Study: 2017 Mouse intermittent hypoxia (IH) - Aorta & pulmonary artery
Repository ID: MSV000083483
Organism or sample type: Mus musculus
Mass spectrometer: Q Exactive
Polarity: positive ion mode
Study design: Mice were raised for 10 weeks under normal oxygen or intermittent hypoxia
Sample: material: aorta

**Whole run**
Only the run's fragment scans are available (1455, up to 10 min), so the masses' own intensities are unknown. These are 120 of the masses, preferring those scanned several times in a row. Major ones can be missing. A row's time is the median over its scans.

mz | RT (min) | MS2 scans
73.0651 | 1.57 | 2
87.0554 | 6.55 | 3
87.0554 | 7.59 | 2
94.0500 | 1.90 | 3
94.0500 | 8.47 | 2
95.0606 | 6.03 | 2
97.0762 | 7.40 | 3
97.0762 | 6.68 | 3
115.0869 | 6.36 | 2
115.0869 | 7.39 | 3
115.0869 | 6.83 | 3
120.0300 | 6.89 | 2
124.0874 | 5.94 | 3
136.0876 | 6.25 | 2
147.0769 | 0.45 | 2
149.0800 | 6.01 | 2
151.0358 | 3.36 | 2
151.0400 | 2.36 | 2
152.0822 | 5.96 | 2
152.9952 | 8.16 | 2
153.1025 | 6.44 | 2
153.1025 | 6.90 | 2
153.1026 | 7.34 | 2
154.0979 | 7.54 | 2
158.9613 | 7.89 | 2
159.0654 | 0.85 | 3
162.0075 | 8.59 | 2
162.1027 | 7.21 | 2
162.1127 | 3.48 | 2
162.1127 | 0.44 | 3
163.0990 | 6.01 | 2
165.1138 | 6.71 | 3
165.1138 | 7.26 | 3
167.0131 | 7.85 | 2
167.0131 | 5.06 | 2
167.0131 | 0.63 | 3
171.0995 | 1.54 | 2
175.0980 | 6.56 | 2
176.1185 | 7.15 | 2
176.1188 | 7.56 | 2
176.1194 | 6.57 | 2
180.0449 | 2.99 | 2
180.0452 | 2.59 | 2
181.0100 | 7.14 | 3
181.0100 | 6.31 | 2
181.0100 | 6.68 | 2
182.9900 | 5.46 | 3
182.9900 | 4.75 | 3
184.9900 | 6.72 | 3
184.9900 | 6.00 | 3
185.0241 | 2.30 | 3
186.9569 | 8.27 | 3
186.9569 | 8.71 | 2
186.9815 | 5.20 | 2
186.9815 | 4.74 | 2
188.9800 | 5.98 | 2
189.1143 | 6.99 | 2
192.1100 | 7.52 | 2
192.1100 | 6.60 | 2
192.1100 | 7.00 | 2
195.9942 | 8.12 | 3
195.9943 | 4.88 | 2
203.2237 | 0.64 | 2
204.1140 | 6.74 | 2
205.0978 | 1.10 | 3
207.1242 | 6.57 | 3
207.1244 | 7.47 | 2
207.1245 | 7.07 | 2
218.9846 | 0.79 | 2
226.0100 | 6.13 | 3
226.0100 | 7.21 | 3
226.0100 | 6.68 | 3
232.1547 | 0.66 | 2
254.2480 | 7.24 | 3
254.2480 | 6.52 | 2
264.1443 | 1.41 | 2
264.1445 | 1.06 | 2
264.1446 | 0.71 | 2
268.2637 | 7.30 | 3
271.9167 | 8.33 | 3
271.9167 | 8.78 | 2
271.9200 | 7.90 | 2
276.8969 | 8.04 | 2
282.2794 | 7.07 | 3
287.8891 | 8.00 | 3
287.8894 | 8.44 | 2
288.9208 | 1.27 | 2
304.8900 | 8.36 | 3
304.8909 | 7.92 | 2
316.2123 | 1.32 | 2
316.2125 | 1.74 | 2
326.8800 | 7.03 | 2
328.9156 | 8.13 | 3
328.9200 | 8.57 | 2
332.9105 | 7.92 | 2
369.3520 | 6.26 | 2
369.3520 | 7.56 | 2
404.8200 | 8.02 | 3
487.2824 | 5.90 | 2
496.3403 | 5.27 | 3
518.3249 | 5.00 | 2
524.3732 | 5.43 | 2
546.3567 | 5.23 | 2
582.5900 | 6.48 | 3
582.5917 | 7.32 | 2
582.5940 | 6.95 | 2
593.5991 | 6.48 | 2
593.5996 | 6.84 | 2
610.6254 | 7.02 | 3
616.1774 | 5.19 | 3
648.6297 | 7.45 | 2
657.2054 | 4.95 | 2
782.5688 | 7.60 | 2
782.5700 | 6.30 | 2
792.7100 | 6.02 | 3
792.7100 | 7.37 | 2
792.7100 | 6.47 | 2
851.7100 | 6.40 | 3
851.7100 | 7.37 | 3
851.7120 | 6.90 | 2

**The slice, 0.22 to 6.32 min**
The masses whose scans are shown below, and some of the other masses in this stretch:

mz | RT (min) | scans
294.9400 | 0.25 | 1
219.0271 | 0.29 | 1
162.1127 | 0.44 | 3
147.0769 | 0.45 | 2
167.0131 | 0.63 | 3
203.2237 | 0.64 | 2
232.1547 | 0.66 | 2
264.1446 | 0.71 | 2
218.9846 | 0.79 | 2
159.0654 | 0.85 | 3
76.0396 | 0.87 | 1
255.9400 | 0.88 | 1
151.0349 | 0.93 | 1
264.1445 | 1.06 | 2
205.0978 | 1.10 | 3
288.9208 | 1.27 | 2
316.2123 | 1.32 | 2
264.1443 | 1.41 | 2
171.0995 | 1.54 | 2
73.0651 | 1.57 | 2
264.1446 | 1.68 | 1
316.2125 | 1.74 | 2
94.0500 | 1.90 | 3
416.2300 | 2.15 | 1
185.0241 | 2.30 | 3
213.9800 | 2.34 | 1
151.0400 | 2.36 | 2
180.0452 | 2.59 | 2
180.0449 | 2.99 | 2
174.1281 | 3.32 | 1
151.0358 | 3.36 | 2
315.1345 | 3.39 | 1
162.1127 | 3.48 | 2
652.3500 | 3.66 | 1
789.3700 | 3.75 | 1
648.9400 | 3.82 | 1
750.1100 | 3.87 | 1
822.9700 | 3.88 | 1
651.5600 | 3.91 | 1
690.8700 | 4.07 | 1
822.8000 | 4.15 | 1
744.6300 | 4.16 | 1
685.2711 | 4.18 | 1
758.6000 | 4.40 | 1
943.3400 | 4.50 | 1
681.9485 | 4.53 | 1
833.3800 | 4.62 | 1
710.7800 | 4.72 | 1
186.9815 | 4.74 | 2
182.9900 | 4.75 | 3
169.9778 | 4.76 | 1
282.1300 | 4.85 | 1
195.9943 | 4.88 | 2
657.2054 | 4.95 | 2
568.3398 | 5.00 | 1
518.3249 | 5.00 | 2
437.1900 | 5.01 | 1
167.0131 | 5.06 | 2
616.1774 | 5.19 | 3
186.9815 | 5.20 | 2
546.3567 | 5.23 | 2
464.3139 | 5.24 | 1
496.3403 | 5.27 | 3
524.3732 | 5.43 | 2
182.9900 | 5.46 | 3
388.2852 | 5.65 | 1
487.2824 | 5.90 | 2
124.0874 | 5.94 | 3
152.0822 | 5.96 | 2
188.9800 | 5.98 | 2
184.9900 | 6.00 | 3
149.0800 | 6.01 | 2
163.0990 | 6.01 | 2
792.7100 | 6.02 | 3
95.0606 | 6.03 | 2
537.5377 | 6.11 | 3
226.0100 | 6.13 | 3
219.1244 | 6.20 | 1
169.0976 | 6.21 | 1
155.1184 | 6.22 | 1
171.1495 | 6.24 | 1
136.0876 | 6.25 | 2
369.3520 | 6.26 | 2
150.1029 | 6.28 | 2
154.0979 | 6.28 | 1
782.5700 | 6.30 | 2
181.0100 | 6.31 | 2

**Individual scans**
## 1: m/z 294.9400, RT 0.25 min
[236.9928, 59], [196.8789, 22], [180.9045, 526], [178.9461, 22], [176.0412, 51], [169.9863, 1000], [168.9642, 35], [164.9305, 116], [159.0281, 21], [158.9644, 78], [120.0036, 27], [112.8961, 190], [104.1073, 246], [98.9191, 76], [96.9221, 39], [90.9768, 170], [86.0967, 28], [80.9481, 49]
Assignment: Reads as salt cluster ion. Estimated probability 0.80.

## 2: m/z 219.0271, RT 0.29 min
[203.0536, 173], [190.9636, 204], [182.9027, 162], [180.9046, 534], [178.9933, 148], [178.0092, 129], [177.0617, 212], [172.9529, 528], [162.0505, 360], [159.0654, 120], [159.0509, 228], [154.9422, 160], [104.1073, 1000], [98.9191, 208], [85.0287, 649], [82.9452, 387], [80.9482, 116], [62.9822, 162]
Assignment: By mass alone: 85.0287 C4H5O2+.

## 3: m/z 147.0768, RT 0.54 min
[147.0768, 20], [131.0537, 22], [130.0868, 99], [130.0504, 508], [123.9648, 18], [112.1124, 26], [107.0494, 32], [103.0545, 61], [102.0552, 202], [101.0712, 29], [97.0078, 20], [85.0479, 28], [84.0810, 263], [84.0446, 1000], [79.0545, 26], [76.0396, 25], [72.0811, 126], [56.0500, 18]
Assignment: [M+H]+ of C5H10N2O3, probably Glutamine, NC(=O)CCC(N)C(=O)O. Estimated probability 0.88. Class: Carboxylic acids and derivatives.
Possible structures for C5H10N2O3 [M+H]+ (probability): Glutamine, NC(=O)CCC(N)C(=O)O, p=88% | other, p=12%
Fragment ions: m/z 72.0811 C4H10N+ loss of CHNO3 | m/z 84.0446 C4H6NO+ loss of CH5NO2 | m/z 102.0552 C4H8NO2+ loss of CH3NO | m/z 130.0504 C5H8NO3+ loss of NH3 | m/z 147.0768 C5H11N2O3+ (precursor)

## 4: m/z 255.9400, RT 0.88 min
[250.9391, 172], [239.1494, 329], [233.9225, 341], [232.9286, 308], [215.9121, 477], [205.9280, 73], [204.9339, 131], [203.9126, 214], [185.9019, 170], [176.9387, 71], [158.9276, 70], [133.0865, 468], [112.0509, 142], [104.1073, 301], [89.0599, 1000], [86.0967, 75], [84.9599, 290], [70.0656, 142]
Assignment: Unassigned.

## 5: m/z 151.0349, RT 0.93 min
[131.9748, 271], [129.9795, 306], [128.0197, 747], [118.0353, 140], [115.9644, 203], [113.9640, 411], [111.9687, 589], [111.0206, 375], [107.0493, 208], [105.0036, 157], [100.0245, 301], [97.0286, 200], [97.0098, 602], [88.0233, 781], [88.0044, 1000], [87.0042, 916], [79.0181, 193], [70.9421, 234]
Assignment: By mass alone: 97.0286 C5H5O2+.

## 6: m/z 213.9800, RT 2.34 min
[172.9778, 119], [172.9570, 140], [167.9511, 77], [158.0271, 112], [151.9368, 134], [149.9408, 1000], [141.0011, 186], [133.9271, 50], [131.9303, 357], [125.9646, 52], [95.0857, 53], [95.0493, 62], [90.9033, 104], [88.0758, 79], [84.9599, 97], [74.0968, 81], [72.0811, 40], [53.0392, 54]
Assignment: Reads as inorganic or metal-containing ion. Estimated probability 0.80.

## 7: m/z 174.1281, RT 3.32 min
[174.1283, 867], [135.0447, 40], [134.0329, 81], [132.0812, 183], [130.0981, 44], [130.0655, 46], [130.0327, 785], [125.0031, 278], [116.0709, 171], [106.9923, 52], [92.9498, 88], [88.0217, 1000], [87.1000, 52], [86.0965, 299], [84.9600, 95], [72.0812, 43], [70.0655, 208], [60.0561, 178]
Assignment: Precursor loses C3H6 to 132.0812. By mass alone: 132.0812 C9H10N+, 70.0655 C4H8N+. Often a marker: 70.0655 (proline immonium); isomers are possible.

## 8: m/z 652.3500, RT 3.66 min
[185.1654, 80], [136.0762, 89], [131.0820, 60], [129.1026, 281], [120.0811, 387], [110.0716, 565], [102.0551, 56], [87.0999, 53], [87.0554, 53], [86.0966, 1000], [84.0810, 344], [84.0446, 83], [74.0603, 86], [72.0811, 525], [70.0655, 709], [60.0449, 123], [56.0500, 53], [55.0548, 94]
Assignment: By mass alone: 136.0762 C8H10NO+, 131.0820 C5H11N2O2+, 129.1026 C6H13N2O+, 120.0811 C8H10N+, 110.0716 C5H8N3+, 102.0551 C4H8NO2+, 87.0554 C3H7N2O+, 86.0966 C5H12N+, 84.0810 C5H10N+, 84.0446 C4H6NO+, 74.0603 C3H8NO+, 72.0811 C4H10N+, 70.0655 C4H8N+, 60.0449 C2H6NO+, 56.0500 C3H6N+, 55.0548 C4H7+. Often a marker: 120.0811 (phenylalanine immonium), 110.0716 (histidine immonium), 86.0966 (leucine or isoleucine immonium); isomers are possible.

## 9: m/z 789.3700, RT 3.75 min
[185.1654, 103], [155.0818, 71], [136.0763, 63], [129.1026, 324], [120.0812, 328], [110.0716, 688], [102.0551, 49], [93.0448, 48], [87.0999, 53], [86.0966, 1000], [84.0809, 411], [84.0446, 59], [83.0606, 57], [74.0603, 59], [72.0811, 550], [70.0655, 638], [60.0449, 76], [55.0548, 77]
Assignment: By mass alone: 155.0818 C7H11N2O2+, 136.0763 C8H10NO+, 129.1026 C6H13N2O+, 120.0812 C8H10N+, 110.0716 C5H8N3+, 86.0966 C5H12N+, 84.0809 C5H10N+, 84.0446 C4H6NO+, 83.0606 C4H7N2+, 74.0603 C3H8NO+, 72.0811 C4H10N+, 70.0655 C4H8N+, 60.0449 C2H6NO+, 55.0548 C4H7+. Often a marker: 120.0812 (phenylalanine immonium), 110.0716 (histidine immonium), 86.0966 (leucine or isoleucine immonium); isomers are possible.

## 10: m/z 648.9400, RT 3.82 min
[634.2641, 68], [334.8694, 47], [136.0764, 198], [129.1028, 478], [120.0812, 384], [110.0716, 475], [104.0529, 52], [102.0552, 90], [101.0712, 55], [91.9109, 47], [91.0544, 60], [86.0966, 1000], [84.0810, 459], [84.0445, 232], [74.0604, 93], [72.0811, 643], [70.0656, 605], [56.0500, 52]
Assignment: By mass alone: 136.0764 C8H10NO+, 129.1028 C6H13N2O+, 120.0812 C8H10N+, 110.0716 C5H8N3+, 102.0552 C4H8NO2+, 101.0712 C4H9N2O+, 91.0544 C7H7+, 86.0966 C5H12N+, 84.0810 C5H10N+, 84.0445 C4H6NO+, 74.0604 C3H8NO+, 72.0811 C4H10N+, 70.0656 C4H8N+, 56.0500 C3H6N+. Often a marker: 136.0764 (tyrosine immonium), 120.0812 (phenylalanine immonium), 110.0716 (histidine immonium); isomers are possible.

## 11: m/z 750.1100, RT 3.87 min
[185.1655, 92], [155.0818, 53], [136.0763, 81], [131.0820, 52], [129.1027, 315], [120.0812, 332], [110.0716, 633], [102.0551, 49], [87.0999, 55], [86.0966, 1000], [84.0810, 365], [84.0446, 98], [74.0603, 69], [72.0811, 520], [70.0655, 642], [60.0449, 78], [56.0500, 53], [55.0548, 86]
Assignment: By mass alone: 155.0818 C7H11N2O2+, 136.0763 C8H10NO+, 131.0820 C5H11N2O2+, 129.1027 C6H13N2O+, 120.0812 C8H10N+, 110.0716 C5H8N3+, 86.0966 C5H12N+, 84.0810 C5H10N+, 84.0446 C4H6NO+, 74.0603 C3H8NO+, 72.0811 C4H10N+, 70.0655 C4H8N+, 60.0449 C2H6NO+, 56.0500 C3H6N+, 55.0548 C4H7+. Often a marker: 120.0812 (phenylalanine immonium), 110.0716 (histidine immonium), 86.0966 (leucine or isoleucine immonium); isomers are possible.

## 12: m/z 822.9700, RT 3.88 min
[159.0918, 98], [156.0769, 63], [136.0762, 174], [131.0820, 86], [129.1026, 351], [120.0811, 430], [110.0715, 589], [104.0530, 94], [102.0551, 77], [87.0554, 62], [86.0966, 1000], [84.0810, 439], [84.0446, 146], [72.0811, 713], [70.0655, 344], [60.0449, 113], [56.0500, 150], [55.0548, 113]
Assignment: By mass alone: 159.0918 C10H11N2+, 156.0769 C6H10N3O2+, 136.0762 C8H10NO+, 131.0820 C5H11N2O2+, 129.1026 C6H13N2O+, 120.0811 C8H10N+, 110.0715 C5H8N3+, 102.0551 C4H8NO2+, 87.0554 C3H7N2O+, 86.0966 C5H12N+, 84.0810 C5H10N+, 84.0446 C4H6NO+, 72.0811 C4H10N+, 70.0655 C4H8N+, 60.0449 C2H6NO+, 56.0500 C3H6N+, 55.0548 C4H7+. Often a marker: 136.0762 (tyrosine immonium), 120.0811 (phenylalanine immonium), 110.0715 (histidine immonium); isomers are possible.

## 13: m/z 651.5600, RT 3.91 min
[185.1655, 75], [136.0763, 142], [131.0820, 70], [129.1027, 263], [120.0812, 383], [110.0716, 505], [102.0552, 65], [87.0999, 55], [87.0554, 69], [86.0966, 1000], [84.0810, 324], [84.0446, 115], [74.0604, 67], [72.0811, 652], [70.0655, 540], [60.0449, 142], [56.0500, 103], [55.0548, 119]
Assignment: By mass alone: 136.0763 C8H10NO+, 131.0820 C5H11N2O2+, 129.1027 C6H13N2O+, 120.0812 C8H10N+, 110.0716 C5H8N3+, 102.0552 C4H8NO2+, 87.0554 C3H7N2O+, 86.0966 C5H12N+, 84.0810 C5H10N+, 84.0446 C4H6NO+, 74.0604 C3H8NO+, 72.0811 C4H10N+, 70.0655 C4H8N+, 60.0449 C2H6NO+, 56.0500 C3H6N+, 55.0548 C4H7+. Often a marker: 120.0812 (phenylalanine immonium), 110.0716 (histidine immonium), 86.0966 (leucine or isoleucine immonium); isomers are possible.

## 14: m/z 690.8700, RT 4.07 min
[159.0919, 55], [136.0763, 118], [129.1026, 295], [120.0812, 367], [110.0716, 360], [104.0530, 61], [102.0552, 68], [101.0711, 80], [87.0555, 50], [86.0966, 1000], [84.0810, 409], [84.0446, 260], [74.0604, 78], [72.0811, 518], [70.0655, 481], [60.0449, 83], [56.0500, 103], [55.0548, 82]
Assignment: By mass alone: 159.0919 C10H11N2+, 136.0763 C8H10NO+, 129.1026 C6H13N2O+, 120.0812 C8H10N+, 110.0716 C5H8N3+, 102.0552 C4H8NO2+, 101.0711 C4H9N2O+, 86.0966 C5H12N+, 84.0810 C5H10N+, 84.0446 C4H6NO+, 74.0604 C3H8NO+, 72.0811 C4H10N+, 70.0655 C4H8N+, 60.0449 C2H6NO+, 56.0500 C3H6N+, 55.0548 C4H7+. Often a marker: 120.0812 (phenylalanine immonium), 110.0716 (histidine immonium), 86.0966 (leucine or isoleucine immonium); isomers are possible.

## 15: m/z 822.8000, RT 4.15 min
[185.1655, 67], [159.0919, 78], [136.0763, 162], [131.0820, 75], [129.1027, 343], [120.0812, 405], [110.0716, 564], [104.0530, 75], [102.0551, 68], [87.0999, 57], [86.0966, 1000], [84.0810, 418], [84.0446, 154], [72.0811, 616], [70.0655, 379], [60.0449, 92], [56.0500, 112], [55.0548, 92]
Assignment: By mass alone: 159.0919 C10H11N2+, 136.0763 C8H10NO+, 131.0820 C5H11N2O2+, 129.1027 C6H13N2O+, 120.0812 C8H10N+, 110.0716 C5H8N3+, 102.0551 C4H8NO2+, 86.0966 C5H12N+, 84.0810 C5H10N+, 84.0446 C4H6NO+, 72.0811 C4H10N+, 70.0655 C4H8N+, 60.0449 C2H6NO+, 56.0500 C3H6N+, 55.0548 C4H7+. Often a marker: 136.0763 (tyrosine immonium), 120.0812 (phenylalanine immonium), 110.0716 (histidine immonium); isomers are possible.

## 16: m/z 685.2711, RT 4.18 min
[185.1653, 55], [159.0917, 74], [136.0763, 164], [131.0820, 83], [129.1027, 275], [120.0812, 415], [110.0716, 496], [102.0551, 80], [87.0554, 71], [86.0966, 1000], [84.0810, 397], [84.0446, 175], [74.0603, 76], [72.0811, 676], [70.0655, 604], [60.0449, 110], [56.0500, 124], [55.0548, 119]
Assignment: By mass alone: 159.0917 C10H11N2+, 136.0763 C8H10NO+, 131.0820 C5H11N2O2+, 129.1027 C6H13N2O+, 120.0812 C8H10N+, 110.0716 C5H8N3+, 102.0551 C4H8NO2+, 87.0554 C3H7N2O+, 86.0966 C5H12N+, 84.0810 C5H10N+, 84.0446 C4H6NO+, 74.0603 C3H8NO+, 72.0811 C4H10N+, 70.0655 C4H8N+, 60.0449 C2H6NO+, 56.0500 C3H6N+, 55.0548 C4H7+. Often a marker: 136.0763 (tyrosine immonium), 120.0812 (phenylalanine immonium), 110.0716 (histidine immonium); isomers are possible.

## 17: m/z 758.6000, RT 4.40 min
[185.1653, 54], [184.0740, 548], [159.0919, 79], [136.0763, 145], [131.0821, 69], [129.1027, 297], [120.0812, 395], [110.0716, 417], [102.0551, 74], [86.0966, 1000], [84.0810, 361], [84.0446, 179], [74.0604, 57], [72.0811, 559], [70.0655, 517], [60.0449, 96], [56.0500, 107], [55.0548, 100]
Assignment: By mass alone: 159.0919 C10H11N2+, 136.0763 C8H10NO+, 131.0821 C5H11N2O2+, 129.1027 C6H13N2O+, 120.0812 C8H10N+, 110.0716 C5H8N3+, 102.0551 C4H8NO2+, 86.0966 C5H12N+, 84.0810 C5H10N+, 84.0446 C4H6NO+, 74.0604 C3H8NO+, 72.0811 C4H10N+, 70.0655 C4H8N+, 60.0449 C2H6NO+, 56.0500 C3H6N+, 55.0548 C4H7+. Often a marker: 120.0812 (phenylalanine immonium), 110.0716 (histidine immonium), 84.0810 (lysine or pipecolate immonium); isomers are possible.

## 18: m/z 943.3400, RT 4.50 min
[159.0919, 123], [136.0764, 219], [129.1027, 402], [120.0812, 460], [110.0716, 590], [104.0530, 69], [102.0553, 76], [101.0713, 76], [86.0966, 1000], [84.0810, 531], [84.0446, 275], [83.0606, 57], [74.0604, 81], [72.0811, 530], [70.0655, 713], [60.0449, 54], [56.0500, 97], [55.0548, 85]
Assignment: By mass alone: 159.0919 C10H11N2+, 136.0764 C8H10NO+, 129.1027 C6H13N2O+, 120.0812 C8H10N+, 110.0716 C5H8N3+, 102.0553 C4H8NO2+, 101.0713 C4H9N2O+, 86.0966 C5H12N+, 84.0810 C5H10N+, 84.0446 C4H6NO+, 83.0606 C4H7N2+, 74.0604 C3H8NO+, 72.0811 C4H10N+, 70.0655 C4H8N+, 60.0449 C2H6NO+, 56.0500 C3H6N+, 55.0548 C4H7+. Often a marker: 136.0764 (tyrosine immonium), 120.0812 (phenylalanine immonium), 110.0716 (histidine immonium); isomers are possible.

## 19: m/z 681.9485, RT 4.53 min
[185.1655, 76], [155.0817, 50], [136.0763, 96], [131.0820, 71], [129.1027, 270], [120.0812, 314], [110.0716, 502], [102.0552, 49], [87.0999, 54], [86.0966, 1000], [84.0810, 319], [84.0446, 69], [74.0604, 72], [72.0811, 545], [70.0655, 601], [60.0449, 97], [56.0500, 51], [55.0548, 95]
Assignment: By mass alone: 136.0763 C8H10NO+, 131.0820 C5H11N2O2+, 129.1027 C6H13N2O+, 120.0812 C8H10N+, 110.0716 C5H8N3+, 86.0966 C5H12N+, 84.0810 C5H10N+, 84.0446 C4H6NO+, 74.0604 C3H8NO+, 72.0811 C4H10N+, 70.0655 C4H8N+, 60.0449 C2H6NO+, 56.0500 C3H6N+, 55.0548 C4H7+. Often a marker: 120.0812 (phenylalanine immonium), 110.0716 (histidine immonium), 86.0966 (leucine or isoleucine immonium); isomers are possible.

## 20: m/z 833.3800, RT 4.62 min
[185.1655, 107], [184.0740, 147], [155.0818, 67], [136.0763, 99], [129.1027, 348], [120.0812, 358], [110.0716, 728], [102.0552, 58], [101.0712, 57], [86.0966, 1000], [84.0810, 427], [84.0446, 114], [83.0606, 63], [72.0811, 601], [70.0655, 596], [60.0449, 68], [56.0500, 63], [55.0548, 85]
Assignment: By mass alone: 155.0818 C7H11N2O2+, 136.0763 C8H10NO+, 129.1027 C6H13N2O+, 120.0812 C8H10N+, 110.0716 C5H8N3+, 102.0552 C4H8NO2+, 101.0712 C4H9N2O+, 86.0966 C5H12N+, 84.0810 C5H10N+, 84.0446 C4H6NO+, 83.0606 C4H7N2+, 72.0811 C4H10N+, 70.0655 C4H8N+, 60.0449 C2H6NO+, 56.0500 C3H6N+, 55.0548 C4H7+. Often a marker: 120.0812 (phenylalanine immonium), 110.0716 (histidine immonium), 84.0810 (lysine or pipecolate immonium); isomers are possible.

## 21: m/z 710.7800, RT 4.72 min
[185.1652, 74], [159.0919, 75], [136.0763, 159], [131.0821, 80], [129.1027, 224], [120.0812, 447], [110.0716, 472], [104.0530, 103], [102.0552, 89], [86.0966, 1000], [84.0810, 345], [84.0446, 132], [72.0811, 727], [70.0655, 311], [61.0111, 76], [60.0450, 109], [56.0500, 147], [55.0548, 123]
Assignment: By mass alone: 159.0919 C10H11N2+, 136.0763 C8H10NO+, 131.0821 C5H11N2O2+, 129.1027 C6H13N2O+, 120.0812 C8H10N+, 110.0716 C5H8N3+, 102.0552 C4H8NO2+, 86.0966 C5H12N+, 84.0810 C5H10N+, 84.0446 C4H6NO+, 72.0811 C4H10N+, 70.0655 C4H8N+, 60.0450 C2H6NO+, 56.0500 C3H6N+, 55.0548 C4H7+. Often a marker: 136.0763 (tyrosine immonium), 120.0812 (phenylalanine immonium), 110.0716 (histidine immonium); isomers are possible.

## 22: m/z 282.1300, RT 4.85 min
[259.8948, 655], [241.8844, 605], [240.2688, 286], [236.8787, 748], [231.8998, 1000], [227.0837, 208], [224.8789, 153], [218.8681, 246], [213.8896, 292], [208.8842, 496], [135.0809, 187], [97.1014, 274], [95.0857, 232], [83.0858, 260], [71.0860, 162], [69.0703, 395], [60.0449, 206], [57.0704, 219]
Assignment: By mass alone: 97.1014 C7H13+, 95.0857 C7H11+, 83.0858 C6H11+, 71.0860 C5H11+, 69.0703 C5H9+, 60.0449 C2H6NO+, 57.0704 C4H9+.

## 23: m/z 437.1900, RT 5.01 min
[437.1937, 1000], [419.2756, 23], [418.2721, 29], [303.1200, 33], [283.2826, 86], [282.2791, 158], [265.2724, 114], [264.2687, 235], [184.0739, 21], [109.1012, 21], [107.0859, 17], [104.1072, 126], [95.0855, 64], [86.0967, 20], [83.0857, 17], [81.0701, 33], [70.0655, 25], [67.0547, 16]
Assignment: By mass alone: 109.1012 C8H13+, 107.0859 C8H11+, 104.1072 C5H14NO+, 95.0855 C7H11+, 86.0967 C5H12N+, 83.0857 C6H11+, 81.0701 C6H9+, 70.0655 C4H8N+, 67.0547 C5H7+. Often a marker: 104.1072 (choline); isomers are possible.

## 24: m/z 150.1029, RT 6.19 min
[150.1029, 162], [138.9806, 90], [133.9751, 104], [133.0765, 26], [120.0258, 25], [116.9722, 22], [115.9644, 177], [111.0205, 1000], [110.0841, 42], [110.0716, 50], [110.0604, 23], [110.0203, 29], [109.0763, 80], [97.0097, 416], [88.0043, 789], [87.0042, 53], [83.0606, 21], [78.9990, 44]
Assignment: Ion formula probably C8H12N3+. Possibly formed in the source. Much of the strong signal is not assigned to this ion.

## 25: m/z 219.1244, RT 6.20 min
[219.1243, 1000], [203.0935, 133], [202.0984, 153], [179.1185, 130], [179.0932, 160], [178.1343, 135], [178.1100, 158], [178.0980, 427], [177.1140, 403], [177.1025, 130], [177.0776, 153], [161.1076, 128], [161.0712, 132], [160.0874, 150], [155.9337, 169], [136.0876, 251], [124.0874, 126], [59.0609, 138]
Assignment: Composition C11H15N4O+; not identified further. This scan alone may not settle the call. Estimated probability 0.94.
Fragment ions: m/z 59.0609 C2H7N2+ | m/z 124.0874 C6H10N3+ loss of C5H5NO | m/z 136.0876 C7H10N3+ loss of C4H5NO | m/z 160.0874 C9H10N3+ loss of C2H5NO | m/z 161.0712 C9H9N2O+ loss of C2H6N2 | m/z 161.1076 C10H13N2+ loss of CH2N2O | m/z 177.0776 C8H9N4O+ loss of C3H6 | m/z 177.1025 C10H13N2O+ loss of CH2N2 | m/z 178.0980 C9H12N3O+ loss of C2H3N | m/z 178.1100 C10H14N2O+• | m/z 179.0932 C8H11N4O+ loss of C3H4 | m/z 179.1185 C10H15N2O+ loss of CN2 | m/z 202.0984 C11H12N3O+ loss of NH3 | m/z 203.0935 C10H11N4O+ loss of CH4 | m/z 219.1243 C11H15N4O+ (precursor)

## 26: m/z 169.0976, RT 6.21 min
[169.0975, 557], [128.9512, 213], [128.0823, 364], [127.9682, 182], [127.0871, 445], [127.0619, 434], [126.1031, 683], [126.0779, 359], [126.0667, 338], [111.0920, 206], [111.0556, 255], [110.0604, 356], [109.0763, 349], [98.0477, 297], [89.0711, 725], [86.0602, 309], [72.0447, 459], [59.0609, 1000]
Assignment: Ion formula probably C8H13N2O2+. Estimated probability 0.65.
Fragment ions: m/z 59.0609 C2H7N2+ | m/z 72.0447 C3H6NO+ loss of C5H7NO | m/z 86.0602 C4H8NO+ loss of C4H5NO | m/z 89.0711 C3H9N2O+ loss of C5H4O | m/z 109.0763 C6H9N2+ loss of C2H4O2 | m/z 110.0604 C6H8NO+ loss of C2H5NO | m/z 111.0556 C5H7N2O+ loss of C3H6O | m/z 111.0920 C6H11N2+ loss of C2H2O2 | m/z 127.0871 C6H11N2O+ loss of C2H2O | m/z 169.0975 C8H13N2O2+ (precursor)

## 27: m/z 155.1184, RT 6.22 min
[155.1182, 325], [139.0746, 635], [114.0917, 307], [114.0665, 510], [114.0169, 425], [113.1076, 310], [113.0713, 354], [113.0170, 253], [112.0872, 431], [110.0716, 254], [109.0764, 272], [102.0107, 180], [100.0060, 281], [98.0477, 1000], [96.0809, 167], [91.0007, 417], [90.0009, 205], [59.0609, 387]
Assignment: Ion formula probably C8H15N2O+. The call may need more than this one scan.

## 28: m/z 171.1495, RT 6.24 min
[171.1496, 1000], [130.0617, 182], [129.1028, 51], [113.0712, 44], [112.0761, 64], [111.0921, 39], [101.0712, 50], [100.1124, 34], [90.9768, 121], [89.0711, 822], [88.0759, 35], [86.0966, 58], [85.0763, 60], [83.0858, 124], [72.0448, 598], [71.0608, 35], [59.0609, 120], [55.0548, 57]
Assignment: Likely formula C9H18N2O ([M+H]+, ion C9H19N2O+). Estimated probability 0.87.
Possible structures for C9H18N2O [M+H]+ (probability): 3-Cyclohexyl-1,1-dimethylurea, CN(C)C(=O)NC1CCCCC1, p=44% | other, p=56%
Fragment ions: m/z 55.0548 C4H7+ | m/z 59.0609 C2H7N2+ | m/z 71.0608 C3H7N2+ | m/z 72.0448 C3H6NO+ loss of C6H13N | m/z 83.0858 C6H11+ loss of C3H8N2O | m/z 85.0763 C4H9N2+ loss of C5H10O | m/z 86.0966 C5H12N+ loss of C4H7NO | m/z 88.0759 C4H10NO+ loss of C5H9N | m/z 89.0711 C3H9N2O+ loss of C6H10 | m/z 100.1124 C6H14N+ loss of C3H5NO | m/z 101.0712 C4H9N2O+ loss of C5H10 | m/z 111.0921 C6H11N2+ loss of C3H8O | m/z 112.0761 C6H10NO+ loss of C3H9N | m/z 113.0712 C5H9N2O+ loss of C4H10 | m/z 129.1028 C6H13N2O+ loss of C3H6 | m/z 171.1496 C9H19N2O+ (precursor)

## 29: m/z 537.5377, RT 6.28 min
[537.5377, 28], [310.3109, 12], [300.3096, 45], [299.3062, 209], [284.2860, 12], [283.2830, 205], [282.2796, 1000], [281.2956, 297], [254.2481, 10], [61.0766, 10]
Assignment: [M+H]+ of C34H68N2O2; a weak lead is N-[2-(hexadecanoylamino)ethyl]hexadecanamide, CCCCCCCCCCCCCCCC(=O)NCCNC(=O)CCCCCCCCCCCCCCC or something close to it. Estimated probability 0.68. Class: Fatty Acyls.
Fragment ions: m/z 281.2956 C18H37N2+ | m/z 282.2796 C18H36NO+ | m/z 299.3062 C18H39N2O+ | m/z 537.5377 C34H69N2O2+ (precursor)

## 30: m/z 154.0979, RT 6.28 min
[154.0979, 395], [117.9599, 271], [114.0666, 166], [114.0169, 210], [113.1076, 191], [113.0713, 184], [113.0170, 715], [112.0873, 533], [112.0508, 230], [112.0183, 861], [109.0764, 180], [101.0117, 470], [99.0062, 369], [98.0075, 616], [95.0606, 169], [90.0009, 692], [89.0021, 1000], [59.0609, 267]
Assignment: Composition C7H12N3O+; not identified further. Much of the strong signal is not assigned to this ion.

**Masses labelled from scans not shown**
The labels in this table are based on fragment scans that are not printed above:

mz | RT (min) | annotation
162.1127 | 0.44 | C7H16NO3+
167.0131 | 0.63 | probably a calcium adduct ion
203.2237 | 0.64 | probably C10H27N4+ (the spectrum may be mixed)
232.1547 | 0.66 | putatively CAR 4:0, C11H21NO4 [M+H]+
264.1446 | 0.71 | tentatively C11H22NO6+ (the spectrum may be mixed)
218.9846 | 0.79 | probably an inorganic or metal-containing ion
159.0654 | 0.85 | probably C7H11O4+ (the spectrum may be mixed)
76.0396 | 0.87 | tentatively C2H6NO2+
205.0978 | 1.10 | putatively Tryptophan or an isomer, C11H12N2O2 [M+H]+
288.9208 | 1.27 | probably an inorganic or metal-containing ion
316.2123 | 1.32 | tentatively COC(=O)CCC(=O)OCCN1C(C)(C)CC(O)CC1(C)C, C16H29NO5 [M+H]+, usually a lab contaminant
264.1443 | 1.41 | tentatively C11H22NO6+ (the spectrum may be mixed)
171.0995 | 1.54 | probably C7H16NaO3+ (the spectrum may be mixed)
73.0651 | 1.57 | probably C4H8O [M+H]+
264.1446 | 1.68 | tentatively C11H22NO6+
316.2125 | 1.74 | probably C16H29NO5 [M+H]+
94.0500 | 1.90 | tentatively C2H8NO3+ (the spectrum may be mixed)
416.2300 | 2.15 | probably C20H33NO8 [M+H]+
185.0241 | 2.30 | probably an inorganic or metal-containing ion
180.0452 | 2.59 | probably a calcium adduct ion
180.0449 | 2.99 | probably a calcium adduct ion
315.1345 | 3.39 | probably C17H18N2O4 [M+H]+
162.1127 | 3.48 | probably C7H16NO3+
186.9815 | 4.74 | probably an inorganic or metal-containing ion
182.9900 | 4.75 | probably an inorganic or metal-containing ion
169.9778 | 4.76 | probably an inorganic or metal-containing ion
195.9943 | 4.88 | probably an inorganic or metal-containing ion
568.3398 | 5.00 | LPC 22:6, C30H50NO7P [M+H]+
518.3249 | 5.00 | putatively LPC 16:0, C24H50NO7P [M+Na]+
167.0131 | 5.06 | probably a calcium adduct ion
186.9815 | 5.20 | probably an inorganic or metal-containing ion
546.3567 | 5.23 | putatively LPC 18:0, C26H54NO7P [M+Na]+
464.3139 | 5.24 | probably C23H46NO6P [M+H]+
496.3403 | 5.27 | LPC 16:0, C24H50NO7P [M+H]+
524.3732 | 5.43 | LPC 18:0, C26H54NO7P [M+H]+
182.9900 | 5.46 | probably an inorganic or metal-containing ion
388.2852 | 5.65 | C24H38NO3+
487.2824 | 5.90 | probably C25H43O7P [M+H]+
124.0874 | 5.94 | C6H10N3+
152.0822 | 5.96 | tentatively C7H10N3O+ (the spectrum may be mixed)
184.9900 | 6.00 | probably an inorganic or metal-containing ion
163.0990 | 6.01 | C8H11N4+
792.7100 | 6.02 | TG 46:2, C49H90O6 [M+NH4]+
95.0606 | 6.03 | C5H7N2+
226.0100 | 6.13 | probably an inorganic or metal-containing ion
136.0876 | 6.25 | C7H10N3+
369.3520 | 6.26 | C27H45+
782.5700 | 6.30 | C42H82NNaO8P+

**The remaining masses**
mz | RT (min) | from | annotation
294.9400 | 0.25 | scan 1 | probably a salt cluster ion
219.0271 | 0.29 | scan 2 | unassigned
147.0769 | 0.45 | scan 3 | likely Glutamine, C5H10N2O3 [M+H]+
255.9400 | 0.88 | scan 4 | unassigned
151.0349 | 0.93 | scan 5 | unassigned
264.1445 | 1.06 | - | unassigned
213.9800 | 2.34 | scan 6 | probably an inorganic or metal-containing ion
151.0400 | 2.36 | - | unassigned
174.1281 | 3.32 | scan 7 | unassigned
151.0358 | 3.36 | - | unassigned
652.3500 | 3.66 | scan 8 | unassigned
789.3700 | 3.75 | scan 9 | unassigned
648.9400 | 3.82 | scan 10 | unassigned
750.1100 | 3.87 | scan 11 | unassigned
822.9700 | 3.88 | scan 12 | unassigned
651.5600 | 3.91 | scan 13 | unassigned
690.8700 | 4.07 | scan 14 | unassigned
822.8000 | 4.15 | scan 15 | unassigned
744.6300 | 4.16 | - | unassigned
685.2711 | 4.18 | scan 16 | unassigned
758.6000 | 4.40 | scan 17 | unassigned
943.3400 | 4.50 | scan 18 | unassigned
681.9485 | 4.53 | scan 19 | unassigned
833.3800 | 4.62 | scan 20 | unassigned
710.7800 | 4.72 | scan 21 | unassigned
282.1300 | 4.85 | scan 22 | unassigned
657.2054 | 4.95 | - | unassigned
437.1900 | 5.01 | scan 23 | unassigned
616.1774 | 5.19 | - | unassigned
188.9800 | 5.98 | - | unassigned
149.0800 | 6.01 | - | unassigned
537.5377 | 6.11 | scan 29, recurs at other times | tentatively N-[2-(hexadecanoylamino)ethyl]hexadecanamide or an isomer, C34H68N2O2 [M+H]+, usually a lab contaminant (perhaps background, or a peak's tail)
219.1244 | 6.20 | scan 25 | probably C11H15N4O+
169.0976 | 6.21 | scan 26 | tentatively C8H13N2O2+
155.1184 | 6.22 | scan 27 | tentatively C8H15N2O+
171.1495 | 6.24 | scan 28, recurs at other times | probably C9H18N2O [M+H]+ (perhaps background, or a peak's tail)
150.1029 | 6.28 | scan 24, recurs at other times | tentatively C8H12N3+ (the spectrum may be mixed) (perhaps background, or a peak's tail)
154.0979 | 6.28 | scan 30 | probably C7H12N3O+ (the spectrum may be mixed)
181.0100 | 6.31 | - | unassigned